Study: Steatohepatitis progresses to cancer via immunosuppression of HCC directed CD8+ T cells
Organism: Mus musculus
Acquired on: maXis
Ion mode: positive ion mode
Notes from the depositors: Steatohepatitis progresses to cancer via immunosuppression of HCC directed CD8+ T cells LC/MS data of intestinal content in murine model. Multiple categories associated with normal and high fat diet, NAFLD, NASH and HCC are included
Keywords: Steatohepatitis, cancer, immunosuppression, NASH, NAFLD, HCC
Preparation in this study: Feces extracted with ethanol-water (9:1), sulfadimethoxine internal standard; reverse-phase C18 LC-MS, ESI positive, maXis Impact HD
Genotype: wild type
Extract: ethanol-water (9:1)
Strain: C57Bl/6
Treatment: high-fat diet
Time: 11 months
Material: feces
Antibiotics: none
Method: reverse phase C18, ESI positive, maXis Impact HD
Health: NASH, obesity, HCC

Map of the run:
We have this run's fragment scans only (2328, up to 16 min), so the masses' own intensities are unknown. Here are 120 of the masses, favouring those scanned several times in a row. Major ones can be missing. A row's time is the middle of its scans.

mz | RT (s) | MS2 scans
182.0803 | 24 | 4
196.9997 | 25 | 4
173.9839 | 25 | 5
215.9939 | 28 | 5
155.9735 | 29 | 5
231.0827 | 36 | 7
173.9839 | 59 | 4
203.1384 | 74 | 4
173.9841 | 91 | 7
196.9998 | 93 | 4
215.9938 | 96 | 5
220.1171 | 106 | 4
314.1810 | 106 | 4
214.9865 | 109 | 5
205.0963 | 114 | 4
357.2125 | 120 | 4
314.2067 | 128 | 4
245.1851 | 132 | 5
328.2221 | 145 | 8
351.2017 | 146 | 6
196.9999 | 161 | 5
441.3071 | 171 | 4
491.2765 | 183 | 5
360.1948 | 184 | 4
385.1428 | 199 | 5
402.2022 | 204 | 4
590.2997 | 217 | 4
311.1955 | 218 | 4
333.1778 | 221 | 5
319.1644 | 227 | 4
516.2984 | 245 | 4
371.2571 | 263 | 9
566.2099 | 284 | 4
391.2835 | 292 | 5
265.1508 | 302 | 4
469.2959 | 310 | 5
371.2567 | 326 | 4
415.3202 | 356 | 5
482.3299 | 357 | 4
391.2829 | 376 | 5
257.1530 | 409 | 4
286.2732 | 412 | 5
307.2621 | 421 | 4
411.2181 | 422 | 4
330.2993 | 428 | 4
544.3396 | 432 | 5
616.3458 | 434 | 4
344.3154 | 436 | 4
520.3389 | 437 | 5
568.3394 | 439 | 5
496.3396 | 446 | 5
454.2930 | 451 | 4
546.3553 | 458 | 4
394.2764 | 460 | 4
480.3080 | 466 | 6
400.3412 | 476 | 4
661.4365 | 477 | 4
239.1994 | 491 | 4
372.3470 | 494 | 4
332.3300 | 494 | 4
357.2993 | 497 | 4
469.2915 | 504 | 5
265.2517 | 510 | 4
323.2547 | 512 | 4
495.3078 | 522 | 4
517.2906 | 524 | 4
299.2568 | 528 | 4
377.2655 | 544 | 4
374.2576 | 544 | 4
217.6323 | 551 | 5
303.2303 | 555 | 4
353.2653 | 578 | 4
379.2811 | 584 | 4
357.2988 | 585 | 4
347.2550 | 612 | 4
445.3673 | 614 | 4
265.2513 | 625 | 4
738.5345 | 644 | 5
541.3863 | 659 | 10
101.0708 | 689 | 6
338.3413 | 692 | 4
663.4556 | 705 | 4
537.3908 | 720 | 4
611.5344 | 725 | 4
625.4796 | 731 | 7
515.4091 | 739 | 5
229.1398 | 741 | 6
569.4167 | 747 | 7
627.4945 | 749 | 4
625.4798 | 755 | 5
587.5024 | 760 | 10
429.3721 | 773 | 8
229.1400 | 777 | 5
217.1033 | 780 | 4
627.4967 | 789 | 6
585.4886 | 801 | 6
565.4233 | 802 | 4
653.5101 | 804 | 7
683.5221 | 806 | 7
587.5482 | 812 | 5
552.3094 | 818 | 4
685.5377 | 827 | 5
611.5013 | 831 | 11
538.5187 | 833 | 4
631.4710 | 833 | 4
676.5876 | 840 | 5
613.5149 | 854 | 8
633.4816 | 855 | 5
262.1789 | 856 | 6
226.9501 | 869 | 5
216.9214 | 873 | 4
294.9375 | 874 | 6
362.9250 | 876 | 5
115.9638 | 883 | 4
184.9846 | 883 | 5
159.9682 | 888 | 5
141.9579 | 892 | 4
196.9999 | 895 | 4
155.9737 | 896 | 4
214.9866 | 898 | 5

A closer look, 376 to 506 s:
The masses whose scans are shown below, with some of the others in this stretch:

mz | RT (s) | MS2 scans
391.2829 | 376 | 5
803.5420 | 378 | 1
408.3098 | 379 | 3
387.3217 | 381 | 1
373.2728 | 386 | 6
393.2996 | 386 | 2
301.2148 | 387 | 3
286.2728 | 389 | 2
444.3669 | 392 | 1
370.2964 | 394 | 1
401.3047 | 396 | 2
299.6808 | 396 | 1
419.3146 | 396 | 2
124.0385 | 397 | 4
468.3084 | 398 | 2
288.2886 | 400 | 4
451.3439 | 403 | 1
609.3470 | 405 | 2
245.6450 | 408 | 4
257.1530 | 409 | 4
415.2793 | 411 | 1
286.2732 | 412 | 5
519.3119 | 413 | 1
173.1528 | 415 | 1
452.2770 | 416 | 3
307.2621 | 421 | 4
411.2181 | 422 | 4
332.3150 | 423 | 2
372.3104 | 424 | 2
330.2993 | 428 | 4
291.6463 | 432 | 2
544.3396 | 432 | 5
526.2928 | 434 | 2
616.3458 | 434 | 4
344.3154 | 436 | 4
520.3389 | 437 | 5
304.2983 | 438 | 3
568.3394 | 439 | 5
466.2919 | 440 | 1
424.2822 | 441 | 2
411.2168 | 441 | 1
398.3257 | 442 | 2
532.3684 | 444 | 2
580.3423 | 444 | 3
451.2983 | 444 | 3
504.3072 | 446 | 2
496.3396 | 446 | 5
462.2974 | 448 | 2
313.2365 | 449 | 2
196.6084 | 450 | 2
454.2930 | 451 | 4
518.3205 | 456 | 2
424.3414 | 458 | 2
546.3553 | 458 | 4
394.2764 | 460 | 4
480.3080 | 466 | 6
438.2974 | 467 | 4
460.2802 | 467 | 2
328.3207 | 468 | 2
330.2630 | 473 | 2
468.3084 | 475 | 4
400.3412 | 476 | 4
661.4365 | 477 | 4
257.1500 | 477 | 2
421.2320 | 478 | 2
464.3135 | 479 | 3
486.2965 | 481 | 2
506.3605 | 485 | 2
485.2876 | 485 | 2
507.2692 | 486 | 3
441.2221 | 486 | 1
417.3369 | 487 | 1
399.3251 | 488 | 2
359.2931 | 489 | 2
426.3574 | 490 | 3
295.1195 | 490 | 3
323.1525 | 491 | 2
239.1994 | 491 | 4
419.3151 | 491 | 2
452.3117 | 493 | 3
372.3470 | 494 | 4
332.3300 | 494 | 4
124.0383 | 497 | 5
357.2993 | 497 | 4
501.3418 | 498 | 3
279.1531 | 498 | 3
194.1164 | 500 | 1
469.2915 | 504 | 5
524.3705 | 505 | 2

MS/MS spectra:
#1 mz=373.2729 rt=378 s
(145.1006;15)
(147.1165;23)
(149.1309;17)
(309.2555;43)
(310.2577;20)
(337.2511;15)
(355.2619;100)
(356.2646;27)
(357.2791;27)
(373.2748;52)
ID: Ion formula C24H37O3+; adduct and structure open. Class: Steroids and steroid derivatives. Possibly formed in the source.
Fragment ions:
  145.1006 C11H13+
  147.1165 C11H15+
  149.1309 C11H17+
  309.2555 C23H33+ loss of CH2O2 + H2O
  337.2511 C24H33O+ loss of 2 H2O
  355.2619 C24H35O2+ loss of H2O
  373.2748 C24H37O3+ precursor

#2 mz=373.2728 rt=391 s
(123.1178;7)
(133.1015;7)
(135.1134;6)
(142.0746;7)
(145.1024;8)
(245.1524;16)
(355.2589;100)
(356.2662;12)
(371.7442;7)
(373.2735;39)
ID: Ion formula C24H37O3+; adduct and structure open. Class: Steroids and steroid derivatives.
Fragment ions:
  133.1015 C10H13+
  245.1524 C16H21O2+ loss of C8H16O
  355.2589 C24H35O2+ loss of H2O
  373.2735 C24H37O3+ precursor

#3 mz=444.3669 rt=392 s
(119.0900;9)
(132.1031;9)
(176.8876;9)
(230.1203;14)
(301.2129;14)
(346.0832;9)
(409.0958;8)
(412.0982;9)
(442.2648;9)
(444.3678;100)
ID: Tentative composition C25H50NO5+. A better scan would help confirm this.

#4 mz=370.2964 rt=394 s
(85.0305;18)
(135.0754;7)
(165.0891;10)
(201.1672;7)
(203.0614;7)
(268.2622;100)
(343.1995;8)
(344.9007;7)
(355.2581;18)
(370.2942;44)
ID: Ion formula C21H40NO4+; adduct and structure open. A better scan would help confirm this.
Fragment ions:
  165.0891 C10H13O2+
  268.2622 C17H34NO+ loss of C4H6O3
  370.2942 C21H40NO4+ precursor

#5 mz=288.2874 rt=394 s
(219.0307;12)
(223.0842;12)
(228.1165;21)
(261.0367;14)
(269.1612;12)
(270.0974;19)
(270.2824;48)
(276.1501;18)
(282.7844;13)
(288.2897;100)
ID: Tentative composition C17H38NO2+. A better scan would help confirm this. Much of the strong signal is not assigned to this ion.

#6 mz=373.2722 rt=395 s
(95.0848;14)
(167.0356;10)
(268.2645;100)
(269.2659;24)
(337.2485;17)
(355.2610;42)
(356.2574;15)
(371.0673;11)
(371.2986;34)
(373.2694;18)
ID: Tentative composition C24H37O3+. Much of the strong signal is not assigned to this ion.

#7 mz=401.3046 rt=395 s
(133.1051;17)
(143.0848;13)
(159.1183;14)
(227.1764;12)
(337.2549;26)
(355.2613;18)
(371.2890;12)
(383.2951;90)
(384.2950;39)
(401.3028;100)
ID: Ion formula C26H41O3+; adduct and structure open. A better scan would help confirm this.

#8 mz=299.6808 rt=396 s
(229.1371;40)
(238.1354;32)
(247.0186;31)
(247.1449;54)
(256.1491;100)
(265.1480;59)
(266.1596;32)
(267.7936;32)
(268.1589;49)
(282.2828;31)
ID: No confident formula. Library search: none.

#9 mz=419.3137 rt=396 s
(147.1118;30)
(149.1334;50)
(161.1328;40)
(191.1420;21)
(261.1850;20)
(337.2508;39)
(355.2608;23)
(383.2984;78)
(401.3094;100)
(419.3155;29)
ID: Tentative composition C26H43O4+. Much of the strong signal is not assigned to this ion.

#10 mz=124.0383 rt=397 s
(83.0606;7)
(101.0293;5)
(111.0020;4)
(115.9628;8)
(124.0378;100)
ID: Tentative composition C6H6NO2+. A better scan would help confirm this.

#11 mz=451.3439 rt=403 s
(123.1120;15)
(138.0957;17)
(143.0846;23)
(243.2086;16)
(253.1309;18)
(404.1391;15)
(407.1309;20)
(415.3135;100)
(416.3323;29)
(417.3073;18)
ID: Ion formula C27H47O5+; adduct and structure open. A better scan would help confirm this. Much of the strong signal is not assigned to this ion.

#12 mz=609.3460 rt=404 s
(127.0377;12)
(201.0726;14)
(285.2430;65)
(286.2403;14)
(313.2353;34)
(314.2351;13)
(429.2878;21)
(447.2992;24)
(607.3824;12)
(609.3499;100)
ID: Precursor loses C12H20O10 to 285.2430. No confident formula. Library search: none.

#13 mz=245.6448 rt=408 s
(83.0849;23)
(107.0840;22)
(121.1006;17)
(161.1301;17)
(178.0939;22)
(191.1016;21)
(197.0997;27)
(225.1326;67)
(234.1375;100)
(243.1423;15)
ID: No confident formula. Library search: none.

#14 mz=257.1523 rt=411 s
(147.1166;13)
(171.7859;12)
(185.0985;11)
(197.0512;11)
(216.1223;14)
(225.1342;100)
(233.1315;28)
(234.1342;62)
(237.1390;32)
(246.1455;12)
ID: Fragments with one fitting formula: 147.1166 C11H15+. No confident formula. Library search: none.

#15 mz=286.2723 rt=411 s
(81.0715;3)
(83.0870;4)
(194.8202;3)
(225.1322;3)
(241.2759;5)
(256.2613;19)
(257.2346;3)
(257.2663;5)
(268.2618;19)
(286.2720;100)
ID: Ion formula C17H36NO2+; adduct and structure open.

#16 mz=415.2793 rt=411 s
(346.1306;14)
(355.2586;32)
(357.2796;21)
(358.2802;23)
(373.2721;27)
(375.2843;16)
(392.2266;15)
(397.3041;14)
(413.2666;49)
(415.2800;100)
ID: Ion formula C24H40NaO4+; adduct and structure open. A better scan would help confirm this.

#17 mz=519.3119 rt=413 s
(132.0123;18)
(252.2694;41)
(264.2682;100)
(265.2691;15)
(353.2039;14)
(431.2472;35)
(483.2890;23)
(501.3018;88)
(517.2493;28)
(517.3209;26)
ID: Precursor loses H2O to 501.3018, 2 H2O to 483.2890. No confident formula. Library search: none.

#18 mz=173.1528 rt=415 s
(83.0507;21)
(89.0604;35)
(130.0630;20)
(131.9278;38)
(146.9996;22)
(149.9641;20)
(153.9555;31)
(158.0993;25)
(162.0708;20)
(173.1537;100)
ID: Tentative composition C10H21O2+.

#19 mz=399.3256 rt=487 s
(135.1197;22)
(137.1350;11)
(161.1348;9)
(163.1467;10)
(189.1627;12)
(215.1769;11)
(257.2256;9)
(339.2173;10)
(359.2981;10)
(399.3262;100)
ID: Tentative composition C27H43O2+.

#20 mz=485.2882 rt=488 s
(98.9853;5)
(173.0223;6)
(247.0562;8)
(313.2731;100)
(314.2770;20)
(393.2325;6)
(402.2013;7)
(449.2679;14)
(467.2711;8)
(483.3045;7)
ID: Tentatively the lipid LPG 16:0 (C22H45O9P, [M+H]+). A better scan would help confirm this.
Fragment ions:
  247.0562 C6H16O8P+
  313.2731 C19H37O3+ loss of C3H9O6P

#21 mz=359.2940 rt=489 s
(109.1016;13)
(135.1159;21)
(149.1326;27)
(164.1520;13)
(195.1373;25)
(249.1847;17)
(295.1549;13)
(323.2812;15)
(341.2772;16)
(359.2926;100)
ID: Formula candidates: C24H39O2+ 0.59. Assuming C24H39O2+: fragment formulas: 249.1847 C16H25O2+, 195.1373 C12H19O2+, 149.1326 C11H17+, 135.1159 C10H15+, 109.1016 C8H13+. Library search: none.

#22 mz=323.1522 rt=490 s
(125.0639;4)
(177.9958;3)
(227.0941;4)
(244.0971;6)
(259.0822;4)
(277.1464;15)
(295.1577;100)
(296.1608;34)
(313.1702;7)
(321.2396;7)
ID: Precursor loses CO to 295.1577, CH2O2 to 277.1464. No confident formula. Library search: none.

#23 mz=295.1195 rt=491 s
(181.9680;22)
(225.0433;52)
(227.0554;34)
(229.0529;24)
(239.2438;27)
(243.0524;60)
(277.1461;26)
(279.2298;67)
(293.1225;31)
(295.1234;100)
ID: Precursor loses C5H8 to 227.0554. No confident formula. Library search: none.

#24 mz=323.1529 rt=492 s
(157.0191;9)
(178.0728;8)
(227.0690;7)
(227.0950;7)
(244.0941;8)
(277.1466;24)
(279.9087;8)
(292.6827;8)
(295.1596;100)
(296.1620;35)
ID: Precursor loses CH2O2 to 277.1466. No confident formula. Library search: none.

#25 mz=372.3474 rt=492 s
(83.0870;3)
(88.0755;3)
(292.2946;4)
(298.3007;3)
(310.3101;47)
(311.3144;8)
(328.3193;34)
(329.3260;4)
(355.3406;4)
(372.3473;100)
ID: Ion formula C22H46NO3+; adduct and structure open. A better scan would help confirm this.
Fragment ions:
  88.0755 C4H10NO+
  310.3101 C20H40NO+ loss of C2H6O2
  328.3193 C20H42NO2+ loss of C2H4O
  372.3473 C22H46NO3+ precursor

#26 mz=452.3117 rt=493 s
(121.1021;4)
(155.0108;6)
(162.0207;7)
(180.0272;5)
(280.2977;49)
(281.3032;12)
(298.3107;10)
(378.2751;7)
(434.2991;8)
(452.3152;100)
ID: Tentative composition C22H47NO6P+.
Fragment ions:
  155.0108 C3H8O5P+
  280.2977 C19H38N+ loss of C3H9O6P
  298.3107 C19H40NO+ loss of C3H7O5P
  378.2751 C19H41NO4P+ loss of C3H6O2
  434.2991 C22H45NO5P+ loss of H2O
  452.3152 C22H47NO6P+ precursor

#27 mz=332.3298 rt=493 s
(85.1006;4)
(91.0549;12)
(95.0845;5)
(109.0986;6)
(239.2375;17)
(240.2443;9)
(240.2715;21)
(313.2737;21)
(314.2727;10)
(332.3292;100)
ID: Tentative composition C23H42N+.

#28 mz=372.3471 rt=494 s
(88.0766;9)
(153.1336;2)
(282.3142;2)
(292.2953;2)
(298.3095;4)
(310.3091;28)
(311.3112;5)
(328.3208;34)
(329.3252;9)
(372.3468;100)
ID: Ion formula C22H46NO3+; adduct and structure open. A better scan would help confirm this.
Fragment ions:
  282.3142 C19H40N+ loss of C3H6O3
  298.3095 C19H40NO+ loss of C3H6O2
  310.3091 C20H40NO+ loss of C2H6O2
  328.3208 C20H42NO2+ loss of C2H4O
  372.3468 C22H46NO3+ precursor

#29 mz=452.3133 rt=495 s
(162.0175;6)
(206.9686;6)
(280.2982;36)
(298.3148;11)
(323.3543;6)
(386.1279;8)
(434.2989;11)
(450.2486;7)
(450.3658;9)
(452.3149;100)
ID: Tentative composition C22H47NO6P+. A better scan would help confirm this.

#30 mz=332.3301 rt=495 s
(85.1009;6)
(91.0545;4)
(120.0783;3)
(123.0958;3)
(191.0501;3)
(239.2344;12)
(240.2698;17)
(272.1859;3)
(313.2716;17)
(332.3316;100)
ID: Ion formula C23H42N+; adduct and structure open.

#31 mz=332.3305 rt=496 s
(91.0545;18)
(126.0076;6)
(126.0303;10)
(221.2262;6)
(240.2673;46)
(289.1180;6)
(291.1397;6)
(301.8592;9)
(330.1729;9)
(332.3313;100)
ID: Tentatively Benzyl-dimethyl-tetradecylammonium, CCCCCCCCCCCCCC[N+](C)(C)Cc1ccccc1 or a related isomer (C23H42N, [M]+).

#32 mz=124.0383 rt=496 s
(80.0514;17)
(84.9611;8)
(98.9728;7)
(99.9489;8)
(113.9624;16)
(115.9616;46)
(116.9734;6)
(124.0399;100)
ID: Tentative composition C6H6NO2+. A better scan would help confirm this.

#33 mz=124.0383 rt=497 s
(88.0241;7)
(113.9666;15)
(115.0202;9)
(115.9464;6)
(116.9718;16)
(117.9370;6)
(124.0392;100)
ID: Tentative composition C6H6NO2+. A better scan would help confirm this.

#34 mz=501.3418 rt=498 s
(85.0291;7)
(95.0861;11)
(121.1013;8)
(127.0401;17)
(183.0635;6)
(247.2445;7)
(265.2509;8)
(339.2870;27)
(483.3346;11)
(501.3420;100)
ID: Tentative composition C27H49O8+.

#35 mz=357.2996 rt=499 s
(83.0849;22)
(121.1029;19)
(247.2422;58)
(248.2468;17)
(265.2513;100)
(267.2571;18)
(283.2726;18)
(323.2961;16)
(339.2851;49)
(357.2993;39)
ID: Tentatively the lipid MG 18:1 (C21H40O4, [M+H]+).

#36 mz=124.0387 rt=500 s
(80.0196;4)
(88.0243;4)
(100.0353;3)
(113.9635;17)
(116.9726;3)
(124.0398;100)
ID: Tentative composition C6H6NO2+.

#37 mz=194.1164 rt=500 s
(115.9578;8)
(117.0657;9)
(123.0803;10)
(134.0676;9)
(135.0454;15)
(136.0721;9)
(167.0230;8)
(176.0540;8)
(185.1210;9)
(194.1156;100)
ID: Tentative composition C11H16NO2+. A better scan would help confirm this.

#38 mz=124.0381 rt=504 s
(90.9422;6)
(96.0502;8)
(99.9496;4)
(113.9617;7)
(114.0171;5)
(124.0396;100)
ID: Tentative composition C6H6NO2+. A better scan would help confirm this.

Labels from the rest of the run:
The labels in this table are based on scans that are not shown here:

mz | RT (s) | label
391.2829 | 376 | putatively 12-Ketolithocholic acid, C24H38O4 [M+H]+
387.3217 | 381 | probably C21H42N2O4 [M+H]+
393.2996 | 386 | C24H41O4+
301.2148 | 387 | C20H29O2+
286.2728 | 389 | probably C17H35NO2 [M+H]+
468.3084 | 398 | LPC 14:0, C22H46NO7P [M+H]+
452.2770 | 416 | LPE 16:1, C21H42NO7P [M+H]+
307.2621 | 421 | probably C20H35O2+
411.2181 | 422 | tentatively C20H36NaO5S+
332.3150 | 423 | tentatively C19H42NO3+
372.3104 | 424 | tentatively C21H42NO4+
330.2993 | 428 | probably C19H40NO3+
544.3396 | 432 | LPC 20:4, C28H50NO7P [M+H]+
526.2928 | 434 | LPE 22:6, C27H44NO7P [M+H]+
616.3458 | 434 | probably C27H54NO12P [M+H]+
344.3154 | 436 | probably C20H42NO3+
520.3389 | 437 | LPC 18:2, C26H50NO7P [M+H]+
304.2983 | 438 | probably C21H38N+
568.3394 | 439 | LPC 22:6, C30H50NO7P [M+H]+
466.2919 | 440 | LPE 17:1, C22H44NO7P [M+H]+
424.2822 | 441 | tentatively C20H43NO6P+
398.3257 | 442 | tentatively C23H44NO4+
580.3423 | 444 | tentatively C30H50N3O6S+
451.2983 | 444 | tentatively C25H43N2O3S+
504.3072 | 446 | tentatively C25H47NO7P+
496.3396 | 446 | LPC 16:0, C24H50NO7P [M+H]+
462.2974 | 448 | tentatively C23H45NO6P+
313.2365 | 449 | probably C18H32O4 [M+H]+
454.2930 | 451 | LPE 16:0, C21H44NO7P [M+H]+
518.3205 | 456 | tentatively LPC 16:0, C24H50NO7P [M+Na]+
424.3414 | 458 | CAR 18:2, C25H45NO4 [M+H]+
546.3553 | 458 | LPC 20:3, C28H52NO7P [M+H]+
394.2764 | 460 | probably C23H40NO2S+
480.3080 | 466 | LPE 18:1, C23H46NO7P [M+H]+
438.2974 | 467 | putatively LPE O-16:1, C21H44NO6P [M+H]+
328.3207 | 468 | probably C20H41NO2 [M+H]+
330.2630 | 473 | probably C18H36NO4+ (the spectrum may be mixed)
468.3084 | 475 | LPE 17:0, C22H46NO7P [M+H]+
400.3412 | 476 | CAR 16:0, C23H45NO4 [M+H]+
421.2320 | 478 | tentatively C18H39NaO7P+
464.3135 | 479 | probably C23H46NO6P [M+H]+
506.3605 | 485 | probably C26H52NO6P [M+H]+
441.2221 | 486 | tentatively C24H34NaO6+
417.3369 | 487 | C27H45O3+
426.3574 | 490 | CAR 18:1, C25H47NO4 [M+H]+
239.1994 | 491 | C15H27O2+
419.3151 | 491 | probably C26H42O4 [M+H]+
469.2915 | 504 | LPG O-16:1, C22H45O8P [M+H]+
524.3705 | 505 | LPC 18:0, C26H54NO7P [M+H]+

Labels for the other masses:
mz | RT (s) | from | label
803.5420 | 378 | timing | probably [2M+Na]+ of the molecule that gives 391.2829 (putatively 12-Ketolithocholic acid)
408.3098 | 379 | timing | probably [M+NH4]+ of the molecule that gives 391.2829 (putatively 12-Ketolithocholic acid)
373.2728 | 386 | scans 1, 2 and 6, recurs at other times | C24H37O3+ (perhaps background, or a peak's tail)
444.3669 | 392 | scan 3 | tentatively C25H50NO5+
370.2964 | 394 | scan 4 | probably C21H40NO4+
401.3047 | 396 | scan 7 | probably C26H41O3+
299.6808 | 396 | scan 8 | unknown
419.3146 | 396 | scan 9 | tentatively C26H43O4+ (the spectrum may be mixed)
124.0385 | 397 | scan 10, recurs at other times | tentatively C6H6NO2+ (perhaps background, or a peak's tail)
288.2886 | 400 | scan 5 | tentatively C17H38NO2+ (the spectrum may be mixed)
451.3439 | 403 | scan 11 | probably C27H47O5+ (the spectrum may be mixed)
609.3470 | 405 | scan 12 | unknown
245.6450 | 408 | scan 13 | unknown
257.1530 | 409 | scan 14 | unknown
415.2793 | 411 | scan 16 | probably C24H40NaO4+
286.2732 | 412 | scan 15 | probably C17H36NO2+
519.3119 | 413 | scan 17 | unknown
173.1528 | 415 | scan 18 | tentatively C10H21O2+
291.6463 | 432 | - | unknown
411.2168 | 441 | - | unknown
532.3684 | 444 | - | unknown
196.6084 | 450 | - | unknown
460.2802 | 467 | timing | probably [M+Na]+ of the molecule that gives 438.2974 (putatively LPE O-16:1)
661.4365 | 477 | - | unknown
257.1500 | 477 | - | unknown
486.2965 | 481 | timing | probably [M+Na]+ of the molecule that gives 464.3135 (C23H46NO6P)
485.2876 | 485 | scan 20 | tentatively LPG 16:0, C22H45O9P [M+H]+
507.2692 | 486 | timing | probably [M+Na]+ of the molecule that gives 485.2876 (tentatively LPG 16:0)
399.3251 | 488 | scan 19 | tentatively C27H43O2+
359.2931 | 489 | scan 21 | unknown
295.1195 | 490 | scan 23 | unknown
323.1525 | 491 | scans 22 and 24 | unknown
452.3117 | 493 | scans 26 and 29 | tentatively C22H47NO6P+
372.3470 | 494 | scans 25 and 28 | probably C22H46NO3+
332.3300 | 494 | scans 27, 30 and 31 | tentatively Benzyl-dimethyl-tetradecylammonium or an isomer, C23H42N [M]+, usually a lab contaminant
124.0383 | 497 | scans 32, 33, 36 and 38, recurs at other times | tentatively C6H6NO2+ (perhaps background, or a peak's tail)
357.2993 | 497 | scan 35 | tentatively MG 18:1, C21H40O4 [M+H]+
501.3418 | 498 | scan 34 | tentatively C27H49O8+
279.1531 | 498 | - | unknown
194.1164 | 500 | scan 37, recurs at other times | tentatively C11H16NO2+ (perhaps background, or a peak's tail)

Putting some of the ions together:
- At 376 s, 3 masses probably come from one molecule, putatively 12-Ketolithocholic acid (C24H38O4): 391.2829 [M+H]+, 408.3098 [M+NH4]+ and 803.5420 [2M+Na]+.
- At 467 s, 2 masses probably come from one molecule, putatively LPE O-16:1 (C21H44NO6P): 438.2974 [M+H]+ and 460.2802 [M+Na]+.
- At 479 s, 2 masses probably come from one molecule, C23H46NO6P: 464.3135 [M+H]+ and 486.2965 [M+Na]+.
- At 485 s, 2 masses probably come from one molecule, tentatively LPG 16:0 (C22H45O9P): 485.2876 [M+H]+ and 507.2692 [M+Na]+.